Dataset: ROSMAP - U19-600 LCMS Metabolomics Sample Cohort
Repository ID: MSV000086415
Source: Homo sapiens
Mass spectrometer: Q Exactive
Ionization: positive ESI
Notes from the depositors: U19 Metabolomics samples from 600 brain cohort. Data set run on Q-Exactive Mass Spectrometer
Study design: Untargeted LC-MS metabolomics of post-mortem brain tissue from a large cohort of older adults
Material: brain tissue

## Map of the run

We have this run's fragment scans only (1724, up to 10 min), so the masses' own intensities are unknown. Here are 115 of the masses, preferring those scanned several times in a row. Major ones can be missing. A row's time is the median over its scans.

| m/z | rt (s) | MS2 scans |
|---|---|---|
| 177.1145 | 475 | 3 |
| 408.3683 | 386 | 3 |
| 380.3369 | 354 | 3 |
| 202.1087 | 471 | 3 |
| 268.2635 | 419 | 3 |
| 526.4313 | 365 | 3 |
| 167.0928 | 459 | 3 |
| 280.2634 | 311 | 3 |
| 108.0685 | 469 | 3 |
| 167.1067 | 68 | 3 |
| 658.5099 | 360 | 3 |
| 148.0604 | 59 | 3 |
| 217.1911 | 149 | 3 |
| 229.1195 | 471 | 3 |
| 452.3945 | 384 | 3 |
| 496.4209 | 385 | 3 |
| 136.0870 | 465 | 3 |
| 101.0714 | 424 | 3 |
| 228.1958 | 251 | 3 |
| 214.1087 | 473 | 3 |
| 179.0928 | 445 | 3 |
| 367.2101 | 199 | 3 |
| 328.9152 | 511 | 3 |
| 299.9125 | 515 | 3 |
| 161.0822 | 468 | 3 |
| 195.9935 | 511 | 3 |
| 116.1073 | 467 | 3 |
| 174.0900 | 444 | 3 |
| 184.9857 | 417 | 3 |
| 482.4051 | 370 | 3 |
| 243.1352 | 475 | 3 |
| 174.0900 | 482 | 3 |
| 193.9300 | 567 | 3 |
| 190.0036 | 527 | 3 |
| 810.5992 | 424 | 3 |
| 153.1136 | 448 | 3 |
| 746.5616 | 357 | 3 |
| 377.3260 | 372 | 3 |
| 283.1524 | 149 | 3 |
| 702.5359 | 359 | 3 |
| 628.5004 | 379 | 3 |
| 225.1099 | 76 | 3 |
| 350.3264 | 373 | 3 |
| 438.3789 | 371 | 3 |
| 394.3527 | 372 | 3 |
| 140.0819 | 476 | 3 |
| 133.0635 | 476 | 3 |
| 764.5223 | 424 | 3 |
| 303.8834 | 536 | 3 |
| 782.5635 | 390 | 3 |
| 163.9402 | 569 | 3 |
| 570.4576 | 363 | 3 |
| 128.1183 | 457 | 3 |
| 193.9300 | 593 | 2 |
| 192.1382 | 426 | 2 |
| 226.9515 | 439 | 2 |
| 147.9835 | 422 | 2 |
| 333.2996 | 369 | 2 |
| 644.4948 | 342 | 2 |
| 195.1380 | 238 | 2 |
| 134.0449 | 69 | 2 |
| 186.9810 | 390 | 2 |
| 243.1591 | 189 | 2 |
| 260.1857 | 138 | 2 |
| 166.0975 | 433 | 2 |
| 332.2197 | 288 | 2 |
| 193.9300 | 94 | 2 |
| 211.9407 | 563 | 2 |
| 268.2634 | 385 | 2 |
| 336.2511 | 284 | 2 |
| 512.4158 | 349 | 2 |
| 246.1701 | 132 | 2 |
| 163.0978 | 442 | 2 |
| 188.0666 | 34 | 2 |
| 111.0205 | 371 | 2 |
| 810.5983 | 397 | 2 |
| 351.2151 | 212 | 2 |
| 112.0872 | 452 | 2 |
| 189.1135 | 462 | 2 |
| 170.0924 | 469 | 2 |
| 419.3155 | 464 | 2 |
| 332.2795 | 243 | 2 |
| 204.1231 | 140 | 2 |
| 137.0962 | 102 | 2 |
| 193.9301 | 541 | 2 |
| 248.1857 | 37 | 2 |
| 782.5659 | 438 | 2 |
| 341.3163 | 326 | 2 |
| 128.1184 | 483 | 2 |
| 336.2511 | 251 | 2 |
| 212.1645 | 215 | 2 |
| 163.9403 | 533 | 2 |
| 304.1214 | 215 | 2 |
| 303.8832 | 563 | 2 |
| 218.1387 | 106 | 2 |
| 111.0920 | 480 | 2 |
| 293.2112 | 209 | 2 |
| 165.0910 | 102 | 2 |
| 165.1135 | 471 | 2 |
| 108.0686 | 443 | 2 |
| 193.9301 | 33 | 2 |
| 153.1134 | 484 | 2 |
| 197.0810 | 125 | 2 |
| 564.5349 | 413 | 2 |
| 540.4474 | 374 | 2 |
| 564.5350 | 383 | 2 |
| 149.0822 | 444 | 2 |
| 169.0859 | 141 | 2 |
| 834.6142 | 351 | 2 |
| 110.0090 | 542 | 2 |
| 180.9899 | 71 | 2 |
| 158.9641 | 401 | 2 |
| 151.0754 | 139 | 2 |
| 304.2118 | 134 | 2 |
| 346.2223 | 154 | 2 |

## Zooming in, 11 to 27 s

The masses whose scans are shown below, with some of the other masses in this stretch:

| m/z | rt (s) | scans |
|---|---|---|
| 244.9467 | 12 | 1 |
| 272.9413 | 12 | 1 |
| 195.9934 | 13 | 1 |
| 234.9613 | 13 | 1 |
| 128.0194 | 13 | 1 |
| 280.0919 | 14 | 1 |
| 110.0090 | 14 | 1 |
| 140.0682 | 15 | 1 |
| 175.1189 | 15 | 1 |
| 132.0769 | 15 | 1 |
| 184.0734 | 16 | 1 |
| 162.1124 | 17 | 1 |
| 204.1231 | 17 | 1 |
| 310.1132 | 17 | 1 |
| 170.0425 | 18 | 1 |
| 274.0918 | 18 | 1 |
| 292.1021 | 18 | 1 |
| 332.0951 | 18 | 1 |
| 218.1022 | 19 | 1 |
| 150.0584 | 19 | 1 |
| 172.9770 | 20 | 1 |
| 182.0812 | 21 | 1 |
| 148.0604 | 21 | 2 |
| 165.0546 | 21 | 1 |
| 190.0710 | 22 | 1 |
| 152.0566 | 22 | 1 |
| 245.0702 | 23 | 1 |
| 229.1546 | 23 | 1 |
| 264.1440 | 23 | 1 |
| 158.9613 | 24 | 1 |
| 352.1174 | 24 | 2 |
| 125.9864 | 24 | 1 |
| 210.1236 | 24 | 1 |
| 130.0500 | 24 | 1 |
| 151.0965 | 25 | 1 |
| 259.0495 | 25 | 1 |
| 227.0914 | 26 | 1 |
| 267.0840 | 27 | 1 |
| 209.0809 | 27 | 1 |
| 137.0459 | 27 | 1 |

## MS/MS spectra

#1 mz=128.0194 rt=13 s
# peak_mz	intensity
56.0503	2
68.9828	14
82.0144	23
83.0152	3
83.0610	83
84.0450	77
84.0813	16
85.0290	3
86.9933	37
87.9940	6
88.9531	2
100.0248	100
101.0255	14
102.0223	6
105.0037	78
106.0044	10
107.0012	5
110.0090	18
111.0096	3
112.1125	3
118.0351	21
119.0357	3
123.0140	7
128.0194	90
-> Reads as magnesium adduct ion (MgC3H6NO3+). A better scan would help confirm this.

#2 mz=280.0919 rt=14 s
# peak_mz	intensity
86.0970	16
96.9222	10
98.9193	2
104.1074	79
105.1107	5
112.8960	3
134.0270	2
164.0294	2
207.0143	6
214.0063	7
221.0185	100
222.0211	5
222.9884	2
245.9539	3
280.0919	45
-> Tentatively Glycero-3-phosphocholine, C[N+](C)(C)CCOP(=O)([O-])OCC(O)CO (C8H20NO6P, [M+Na]+). Class: Glycerophospholipids. A better scan would help confirm this.
Assigned peaks: 280.0919 = C8H20NNaO6P+ precursor; 221.0185 = C5H11NaO6P+; 104.1074 = C5H14NO+; 86.0970 = C5H12N+
Chance of each structure for C8H20NO6P [M+Na]+: Glycero-3-phosphocholine, C[N+](C)(C)CCOP(=O)([O-])OCC(O)CO: 62%; beta-glycerylphosphocholine, C[N+](C)(C)CCOP(=O)([O-])OC(CO)CO: 8%; other: 30%

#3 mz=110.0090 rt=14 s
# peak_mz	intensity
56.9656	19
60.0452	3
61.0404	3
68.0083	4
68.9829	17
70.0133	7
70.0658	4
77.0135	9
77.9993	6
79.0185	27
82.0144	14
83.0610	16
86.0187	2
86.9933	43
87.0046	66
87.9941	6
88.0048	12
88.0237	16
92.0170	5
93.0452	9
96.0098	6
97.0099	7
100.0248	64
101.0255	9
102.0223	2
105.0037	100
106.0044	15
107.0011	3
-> Reads as magnesium adduct ion (MgC3H4NO2+).

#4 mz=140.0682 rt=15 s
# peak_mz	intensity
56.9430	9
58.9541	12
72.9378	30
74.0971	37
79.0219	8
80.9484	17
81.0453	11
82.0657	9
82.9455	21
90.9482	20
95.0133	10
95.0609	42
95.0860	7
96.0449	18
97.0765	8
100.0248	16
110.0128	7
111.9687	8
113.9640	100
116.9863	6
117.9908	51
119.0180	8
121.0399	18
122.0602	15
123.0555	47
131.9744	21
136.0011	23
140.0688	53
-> Likely inorganic or metal-containing ion. A better scan would help confirm this.

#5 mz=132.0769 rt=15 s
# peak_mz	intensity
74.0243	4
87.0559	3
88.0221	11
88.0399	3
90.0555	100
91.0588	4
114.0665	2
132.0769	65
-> Tentatively Creatine, CN(CC(=O)O)C(=N)N (C4H9N3O2, [M+H]+). Class: Carboxylic acids and derivatives.
Assigned peaks: 132.0769 = C4H10N3O2+ precursor; 90.0555 = C3H8NO2+; 74.0243 = C2H4NO2+
Chance of each structure for C4H9N3O2 [M+H]+: Creatine, CN(CC(=O)O)C(=N)N: 67%; other: 33%

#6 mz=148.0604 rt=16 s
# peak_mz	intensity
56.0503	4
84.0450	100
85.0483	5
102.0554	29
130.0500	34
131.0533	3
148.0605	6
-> Putatively glutamic acid (C5H9NO4, [M+H]+): NC(CCC(=O)O)C(=O)O. Belongs to Carboxylic acids and derivatives.
Assigned peaks: 148.0605 = C5H10NO4+ precursor; 130.0500 = C5H8NO3+; 102.0554 = C4H8NO2+; 84.0450 = C4H6NO+; 56.0503 = C3H6N+

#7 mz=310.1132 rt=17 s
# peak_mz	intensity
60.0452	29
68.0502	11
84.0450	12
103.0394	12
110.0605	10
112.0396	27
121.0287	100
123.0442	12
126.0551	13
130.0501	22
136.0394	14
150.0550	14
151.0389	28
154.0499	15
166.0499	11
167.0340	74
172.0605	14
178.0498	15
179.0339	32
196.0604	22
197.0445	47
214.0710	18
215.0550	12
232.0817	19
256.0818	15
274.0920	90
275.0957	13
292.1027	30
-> [M+H]+ of N-acetylneuraminate (C11H19NO9); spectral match. C(O)(CO)C(O)C1OC(O)(C(=O)O)CC(O)C1N=C(C)O Alternative with the same formula: Aceneuramic acid (CC(=O)NC(C(O)CC(=O)C(=O)O)C(O)C(O)C(O)CO). (Organic oxygen compounds / Organooxygen compounds).
Assigned peaks: 292.1027 = C11H18NO8+; 274.0920 = C11H16NO7+; 256.0818 = C11H14NO6+; 232.0817 = C9H14NO6+; 215.0550 = C9H11O6+; 214.0710 = C9H12NO5+; 197.0445 = C9H9O5+; 196.0604 = C9H10NO4+; 179.0339 = C9H7O4+; 178.0498 = C9H8NO3+; 172.0605 = C7H10NO4+; 167.0340 = C8H7O4+; 166.0499 = C8H8NO3+; 154.0499 = C7H8NO3+; 151.0389 = C8H7O3+; 150.0550 = C8H8NO2+; 136.0394 = C7H6NO2+; 130.0501 = C5H8NO3+; 126.0551 = C6H8NO2+; 123.0442 = C7H7O2+; 121.0287 = C7H5O2+; 112.0396 = C5H6NO2+; 110.0605 = C6H8NO+; 103.0394 = C4H7O3+; 84.0450 = C4H6NO+; 68.0502 = C4H6N+; 60.0452 = C2H6NO+

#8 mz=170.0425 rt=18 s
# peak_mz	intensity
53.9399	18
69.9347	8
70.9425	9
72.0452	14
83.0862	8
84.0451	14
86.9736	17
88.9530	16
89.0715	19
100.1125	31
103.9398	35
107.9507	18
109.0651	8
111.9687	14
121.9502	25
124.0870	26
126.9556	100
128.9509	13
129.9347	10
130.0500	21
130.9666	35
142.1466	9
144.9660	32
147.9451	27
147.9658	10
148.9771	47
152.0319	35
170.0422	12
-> Appears at about the same time as scan 6, and the two masses fit one molecule, C5H9NO4, as [M+H]+ there and [M+Na]+ here. That would make the ion C5H9NNaO4+.

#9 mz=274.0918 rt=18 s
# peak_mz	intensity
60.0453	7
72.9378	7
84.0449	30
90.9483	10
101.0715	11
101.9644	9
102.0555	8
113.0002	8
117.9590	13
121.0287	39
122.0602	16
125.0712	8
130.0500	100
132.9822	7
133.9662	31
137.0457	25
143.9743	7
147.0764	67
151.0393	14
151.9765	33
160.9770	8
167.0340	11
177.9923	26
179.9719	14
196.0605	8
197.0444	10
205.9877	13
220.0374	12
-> C11H16NO7+; most likely C11H17NO8 as [M+H-H2O]+. No structure assigned. A better scan would help confirm this.
Assigned peaks: 220.0374 = C11H8O5+•; 197.0444 = C9H9O5+; 196.0605 = C9H10NO4+; 167.0340 = C8H7O4+; 151.0393 = C8H7O3+; 137.0457 = C4H9O5+; 130.0500 = C5H8NO3+; 122.0602 = C7H8NO+; 121.0287 = C7H5O2+; 102.0555 = C4H8NO2+; 84.0449 = C4H6NO+; 60.0453 = C2H6NO+
Chance of each structure: 5-N-Acetyl-2-deoxy-2,3-didehydro-neuraminic acid, CC(=O)NC1C(O)C=C(C(=O)O)OC1C(O)C(O)CO as [M+H-H2O]+: 23%; N-acetylneuraminate, CC(=O)NC1C(O)CC(O)(C(=O)O)OC1C(O)C(O)CO as [M+H-2H2O]+: 18%; other: 59%

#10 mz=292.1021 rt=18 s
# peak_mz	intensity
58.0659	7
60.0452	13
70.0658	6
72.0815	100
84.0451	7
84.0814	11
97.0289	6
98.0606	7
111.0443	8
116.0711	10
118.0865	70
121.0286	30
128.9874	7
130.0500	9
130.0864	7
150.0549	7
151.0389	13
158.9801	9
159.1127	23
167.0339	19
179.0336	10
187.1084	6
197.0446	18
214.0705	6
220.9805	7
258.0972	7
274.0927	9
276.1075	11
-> Appears at about the same time as scan 7, and together they fit one molecule, C11H19NO9, as [M+H]+ there and [M+H-H2O]+ here. So this ion is probably C11H18NO8+.
Assigned peaks: 274.0927 = C11H16NO7+; 197.0446 = C9H9O5+; 179.0336 = C9H7O4+; 167.0339 = C8H7O4+; 151.0389 = C8H7O3+; 150.0549 = C8H8NO2+; 130.0864 = C6H12NO2+; 130.0500 = C5H8NO3+; 121.0286 = C7H5O2+; 118.0865 = C5H12NO2+; 116.0711 = C5H10NO2+; 111.0443 = C6H7O2+; 98.0606 = C5H8NO+; 97.0289 = C5H5O2+; 84.0814 = C5H10N+; 84.0451 = C4H6NO+; 72.0815 = C4H10N+; 70.0658 = C4H8N+; 60.0452 = C2H6NO+; 58.0659 = C3H8N+
Chance of each structure: N-acetylneuraminate, CC(=O)NC1C(O)CC(O)(C(=O)O)OC1C(O)C(O)CO as [M+H-H2O]+: 23%; 5-N-Acetyl-2-deoxy-2,3-didehydro-neuraminic acid, CC(=O)NC1C(O)C=C(C(=O)O)OC1C(O)C(O)CO as [M+H]+: 20%; CC(=O)NC1C2CC(O)(OC1C(O)C(O)CO)C(=O)O2 as [M+H]+: 5%; CC(=O)NC1C=C(C(=O)O)OC(C(O)C(O)CO)C1O as [M+H]+: 3%; N-acetyl-2,7-anhydro-alpha-neuraminic acid, CC(=O)NC1C(O)CC2(C(=O)O)OC(C(O)CO)C1O2 as [M+H]+: 3%; other: 46%

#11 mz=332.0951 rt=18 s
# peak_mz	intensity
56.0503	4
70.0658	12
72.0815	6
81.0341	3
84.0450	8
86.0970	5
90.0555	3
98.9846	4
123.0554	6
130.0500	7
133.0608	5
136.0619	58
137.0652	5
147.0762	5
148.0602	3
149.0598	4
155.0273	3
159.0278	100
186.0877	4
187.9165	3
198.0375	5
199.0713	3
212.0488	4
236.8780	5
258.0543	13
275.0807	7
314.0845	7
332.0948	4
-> Appears at about the same time as scan 7, and together they fit one molecule, C11H19NO9, as [M+H]+ there and [M+Na]+ here. That would make the ion C11H19NNaO9+.
Assigned peaks: 332.0948 = C11H19NNaO9+ precursor; 198.0375 = C6H9NNaO5+; 159.0278 = C4H8NaO5+; 149.0598 = C9H9O2+; 130.0500 = C5H8NO3+; 86.0970 = C5H12N+; 84.0450 = C4H6NO+; 72.0815 = C4H10N+; 70.0658 = C4H8N+
Chance of each structure for C11H19NO9 [M+Na]+: N-acetylneuraminate, CC(=O)NC1C(O)CC(O)(C(=O)O)OC1C(O)C(O)CO: 26%; Aceneuramic acid, CC(=O)NC(C(O)CC(=O)C(=O)O)C(O)C(O)C(O)CO: 6%; CC(=O)NC1CC(O)(C(=O)O)OC(C(O)C(O)CO)C1O: 3%; CC(=O)NC1C(O)CC(O)(C(=O)O)OC(C(O)CO)C1O: 3%; other: 62%

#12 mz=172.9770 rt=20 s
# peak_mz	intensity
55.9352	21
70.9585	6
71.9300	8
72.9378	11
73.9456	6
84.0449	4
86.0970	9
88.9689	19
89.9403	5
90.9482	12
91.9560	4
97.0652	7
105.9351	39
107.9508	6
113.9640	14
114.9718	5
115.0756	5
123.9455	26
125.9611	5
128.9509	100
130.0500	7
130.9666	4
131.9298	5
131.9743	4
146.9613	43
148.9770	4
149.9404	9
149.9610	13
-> Likely inorganic or metal-containing ion.

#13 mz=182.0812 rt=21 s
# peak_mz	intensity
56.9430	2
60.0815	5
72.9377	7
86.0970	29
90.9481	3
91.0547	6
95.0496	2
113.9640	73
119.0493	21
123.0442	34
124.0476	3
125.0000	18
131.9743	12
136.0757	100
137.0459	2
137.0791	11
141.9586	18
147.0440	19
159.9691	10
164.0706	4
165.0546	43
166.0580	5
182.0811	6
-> C9H11NO3, seen as [M+H]+; assigned to Tyrosine, NC(Cc1ccc(O)cc1)C(=O)O. Class: Carboxylic acids and derivatives.
Assigned peaks: 182.0811 = C9H12NO3+ precursor; 165.0546 = C9H9O3+; 147.0440 = C9H7O2+; 136.0757 = C8H10NO+ tyrosine immonium; 123.0442 = C7H7O2+; 119.0493 = C8H7O+; 91.0547 = C7H7+ benzyl/tropylium
Chance of each structure for C9H11NO3 [M+H]+: Tyrosine, NC(Cc1ccc(O)cc1)C(=O)O: 93%; other: 7%

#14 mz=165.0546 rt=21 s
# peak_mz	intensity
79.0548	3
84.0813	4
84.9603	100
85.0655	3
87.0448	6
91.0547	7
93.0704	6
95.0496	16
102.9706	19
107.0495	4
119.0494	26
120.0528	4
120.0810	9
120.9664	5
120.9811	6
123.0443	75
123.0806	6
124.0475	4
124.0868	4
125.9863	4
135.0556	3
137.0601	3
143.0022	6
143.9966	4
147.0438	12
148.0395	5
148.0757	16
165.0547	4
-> Appears at about the same time as scan 13, and the two masses fit one molecule, C9H11NO3, as [M+H]+ there and [M+H-NH3]+ here. The ion is then C9H9O3+.

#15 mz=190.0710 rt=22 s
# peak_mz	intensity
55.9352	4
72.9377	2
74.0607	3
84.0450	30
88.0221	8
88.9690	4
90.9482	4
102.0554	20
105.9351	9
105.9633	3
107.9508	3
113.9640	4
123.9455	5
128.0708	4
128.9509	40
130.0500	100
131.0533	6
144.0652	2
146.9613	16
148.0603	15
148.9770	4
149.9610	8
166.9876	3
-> C7H12NO5+; most likely C7H11NO5 as [M+H]+. No structure assigned. A better scan would help confirm this.
Assigned peaks: 148.0603 = C5H10NO4+; 130.0500 = C5H8NO3+; 102.0554 = C4H8NO2+; 84.0450 = C4H6NO+
Chance of each structure for C7H11NO5 [M+H]+: N-acetyl-dl-glutamic acid, CC(=O)NC(CCC(=O)O)C(=O)O: 13%; other: 87%

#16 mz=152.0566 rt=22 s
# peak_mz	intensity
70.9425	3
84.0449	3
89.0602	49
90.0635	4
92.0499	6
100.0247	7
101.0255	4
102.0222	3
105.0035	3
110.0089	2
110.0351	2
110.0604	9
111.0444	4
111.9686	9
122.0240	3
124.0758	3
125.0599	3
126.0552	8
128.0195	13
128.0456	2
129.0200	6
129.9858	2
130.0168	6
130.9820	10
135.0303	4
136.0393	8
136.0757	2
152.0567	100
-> Ion formula probably C5H6N5O+.

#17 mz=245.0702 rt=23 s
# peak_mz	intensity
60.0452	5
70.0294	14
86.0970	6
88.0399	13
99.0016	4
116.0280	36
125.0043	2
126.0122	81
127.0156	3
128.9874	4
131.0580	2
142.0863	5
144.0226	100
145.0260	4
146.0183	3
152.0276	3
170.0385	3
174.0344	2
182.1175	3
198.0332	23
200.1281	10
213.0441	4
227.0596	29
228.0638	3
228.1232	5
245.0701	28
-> Ion formula probably C8H13N4O3S+.
Assigned peaks: 245.0701 = C8H13N4O3S+ precursor; 227.0596 = C8H11N4O2S+; 198.0332 = C7H8N3O2S+; 144.0226 = C4H6N3OS+; 142.0863 = C7H12NO2+; 126.0122 = C4H4N3S+; 116.0280 = C3H6N3S+; 99.0016 = C3H3N2S+; 88.0399 = C3H6NO2+; 86.0970 = C5H12N+; 70.0294 = C3H4NO+; 60.0452 = C2H6NO+

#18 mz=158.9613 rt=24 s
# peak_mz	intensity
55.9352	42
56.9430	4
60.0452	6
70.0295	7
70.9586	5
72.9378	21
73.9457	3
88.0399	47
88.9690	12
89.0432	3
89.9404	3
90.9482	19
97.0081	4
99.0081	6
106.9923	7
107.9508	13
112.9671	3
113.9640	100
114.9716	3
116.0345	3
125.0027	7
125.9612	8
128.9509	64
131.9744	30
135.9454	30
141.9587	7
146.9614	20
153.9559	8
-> Likely salt cluster ion.

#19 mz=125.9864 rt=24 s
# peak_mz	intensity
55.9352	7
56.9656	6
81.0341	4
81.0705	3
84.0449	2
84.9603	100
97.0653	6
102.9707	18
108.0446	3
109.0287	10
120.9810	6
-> Reads as calcium adduct ion (CaC3H4NO2+).

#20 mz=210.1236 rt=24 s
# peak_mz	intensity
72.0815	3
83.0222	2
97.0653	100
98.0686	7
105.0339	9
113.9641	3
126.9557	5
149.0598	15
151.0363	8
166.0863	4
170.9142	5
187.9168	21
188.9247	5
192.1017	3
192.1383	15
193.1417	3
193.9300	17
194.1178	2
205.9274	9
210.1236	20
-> Ion formula probably C10H16N3O2+.
Assigned peaks: 210.1236 = C10H16N3O2+ precursor; 166.0863 = C9H12NO2+; 149.0598 = C9H9O2+; 105.0339 = C7H5O+; 97.0653 = C6H9O+

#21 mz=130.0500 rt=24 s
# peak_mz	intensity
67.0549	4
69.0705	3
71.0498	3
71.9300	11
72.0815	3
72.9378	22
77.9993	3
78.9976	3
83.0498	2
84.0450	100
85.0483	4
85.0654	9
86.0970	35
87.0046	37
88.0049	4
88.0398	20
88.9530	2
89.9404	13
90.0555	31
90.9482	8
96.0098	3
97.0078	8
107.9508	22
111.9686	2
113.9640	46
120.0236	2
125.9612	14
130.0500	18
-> C5H8NO3+; most likely C5H7NO3 as [M+H]+. No structure assigned. Much of the strong signal is not assigned to this ion.

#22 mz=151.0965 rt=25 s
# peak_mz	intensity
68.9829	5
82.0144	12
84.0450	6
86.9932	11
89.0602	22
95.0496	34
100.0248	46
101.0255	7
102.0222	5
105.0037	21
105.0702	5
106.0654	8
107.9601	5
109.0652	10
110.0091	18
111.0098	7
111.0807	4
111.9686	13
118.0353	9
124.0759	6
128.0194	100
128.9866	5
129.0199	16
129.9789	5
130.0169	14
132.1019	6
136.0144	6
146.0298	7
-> The ion is C6H15O4+. Much of the strong signal is not assigned to this ion.

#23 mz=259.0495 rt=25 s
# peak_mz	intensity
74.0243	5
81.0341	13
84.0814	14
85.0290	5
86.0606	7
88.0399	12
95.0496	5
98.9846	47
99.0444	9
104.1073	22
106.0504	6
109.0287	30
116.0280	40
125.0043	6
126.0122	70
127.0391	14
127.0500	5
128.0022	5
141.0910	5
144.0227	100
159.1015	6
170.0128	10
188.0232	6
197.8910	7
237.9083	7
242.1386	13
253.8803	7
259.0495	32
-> C8H11N4O4S+; most likely C8H10N4O4S as [M+H]+. No structure assigned. A better scan would help confirm this.
Assigned peaks: 259.0495 = C8H11N4O4S+ precursor; 144.0227 = C4H6N3OS+; 128.0022 = CH6NO4S+; 127.0500 = C5H7N2O2+; 127.0391 = C6H7O3+; 126.0122 = C4H4N3S+; 116.0280 = C3H6N3S+; 109.0287 = C6H5O2+; 106.0504 = C3H8NO3+; 99.0444 = C5H7O2+; 95.0496 = C6H7O+; 88.0399 = C3H6NO2+; 86.0606 = C4H8NO+; 85.0290 = C4H5O2+; 84.0814 = C5H10N+; 81.0341 = C5H5O+; 74.0243 = C2H4NO2+
Chance of each structure for C8H10N4O4S [M+H]+: CON=C(C(=O)NCC(=O)O)c1csc(N)n1 (in silico): 16%; Nc1nc(C(C=O)=NOCC(N)C(=O)O)cs1: 3%; other: 81%

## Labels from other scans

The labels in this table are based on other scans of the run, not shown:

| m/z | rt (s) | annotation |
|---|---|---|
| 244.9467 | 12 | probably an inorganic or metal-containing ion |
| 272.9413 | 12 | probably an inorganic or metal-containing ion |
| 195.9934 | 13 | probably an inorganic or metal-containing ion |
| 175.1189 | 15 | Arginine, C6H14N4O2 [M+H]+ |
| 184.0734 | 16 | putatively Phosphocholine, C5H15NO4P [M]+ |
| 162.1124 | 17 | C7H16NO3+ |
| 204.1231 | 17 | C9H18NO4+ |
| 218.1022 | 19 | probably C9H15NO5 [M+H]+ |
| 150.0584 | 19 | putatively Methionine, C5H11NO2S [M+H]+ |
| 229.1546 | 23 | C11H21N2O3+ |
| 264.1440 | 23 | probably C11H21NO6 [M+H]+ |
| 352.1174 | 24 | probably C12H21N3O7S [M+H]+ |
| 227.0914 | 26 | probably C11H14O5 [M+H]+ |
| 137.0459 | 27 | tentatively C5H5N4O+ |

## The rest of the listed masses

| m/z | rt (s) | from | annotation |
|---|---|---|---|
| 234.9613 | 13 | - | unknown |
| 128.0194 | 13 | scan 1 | probably a magnesium adduct ion |
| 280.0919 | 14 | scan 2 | tentatively Glycero-3-phosphocholine, C8H20NO6P [M+Na]+ |
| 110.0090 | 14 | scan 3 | probably a magnesium adduct ion |
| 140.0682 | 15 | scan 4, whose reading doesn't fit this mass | unknown |
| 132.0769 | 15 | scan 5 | tentatively Creatine, C4H9N3O2 [M+H]+ |
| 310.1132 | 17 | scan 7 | putatively N-acetylneuraminate or an isomer, C11H19NO9 [M+H]+ |
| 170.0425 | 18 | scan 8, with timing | probably [M+Na]+ of the molecule that gives 148.0604 (putatively glutamic acid) |
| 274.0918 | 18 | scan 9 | probably C11H17NO8 [M+H-H2O]+ |
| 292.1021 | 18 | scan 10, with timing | probably [M+H-H2O]+ of the molecule that gives 310.1132 (putatively N-acetylneuraminate or an isomer) |
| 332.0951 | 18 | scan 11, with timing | probably [M+Na]+ of the molecule that gives 310.1132 (putatively N-acetylneuraminate or an isomer) |
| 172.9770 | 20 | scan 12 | probably an inorganic or metal-containing ion |
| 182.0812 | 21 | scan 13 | Tyrosine, C9H11NO3 [M+H]+ |
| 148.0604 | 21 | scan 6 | putatively glutamic acid, C5H9NO4 [M+H]+ |
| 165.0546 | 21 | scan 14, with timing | probably [M+H-NH3]+ of the molecule that gives 182.0812 (Tyrosine) |
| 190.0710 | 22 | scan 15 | probably C7H11NO5 [M+H]+ |
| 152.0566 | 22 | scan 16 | tentatively C5H6N5O+ |
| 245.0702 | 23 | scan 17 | tentatively C8H13N4O3S+ |
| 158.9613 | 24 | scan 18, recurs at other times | probably a salt cluster ion (perhaps background, or a peak's tail) |
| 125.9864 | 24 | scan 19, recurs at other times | probably a calcium adduct ion (perhaps background, or a peak's tail) |
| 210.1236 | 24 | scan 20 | tentatively C10H16N3O2+ |
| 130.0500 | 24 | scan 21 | probably C5H7NO3 [M+H]+ (the spectrum may be mixed) |
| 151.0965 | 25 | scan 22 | probably C6H15O4+ (the spectrum may be mixed) |
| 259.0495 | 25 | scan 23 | probably C8H10N4O4S [M+H]+ |
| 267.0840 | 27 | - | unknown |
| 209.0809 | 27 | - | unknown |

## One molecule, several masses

- At 17 s, 3 masses probably come from one molecule, putatively N-acetylneuraminate or an isomer (C11H19NO9): 310.1132 [M+H]+, 332.0951 [M+Na]+ and 292.1021 [M+H-H2O]+.
- At 21 s, 2 masses probably come from one molecule, Tyrosine (C9H11NO3): 182.0812 [M+H]+ and 165.0546 [M+H-NH3]+.
- At 21 s, 2 masses probably come from one molecule, putatively glutamic acid (C5H9NO4): 148.0604 [M+H]+ and 170.0425 [M+Na]+.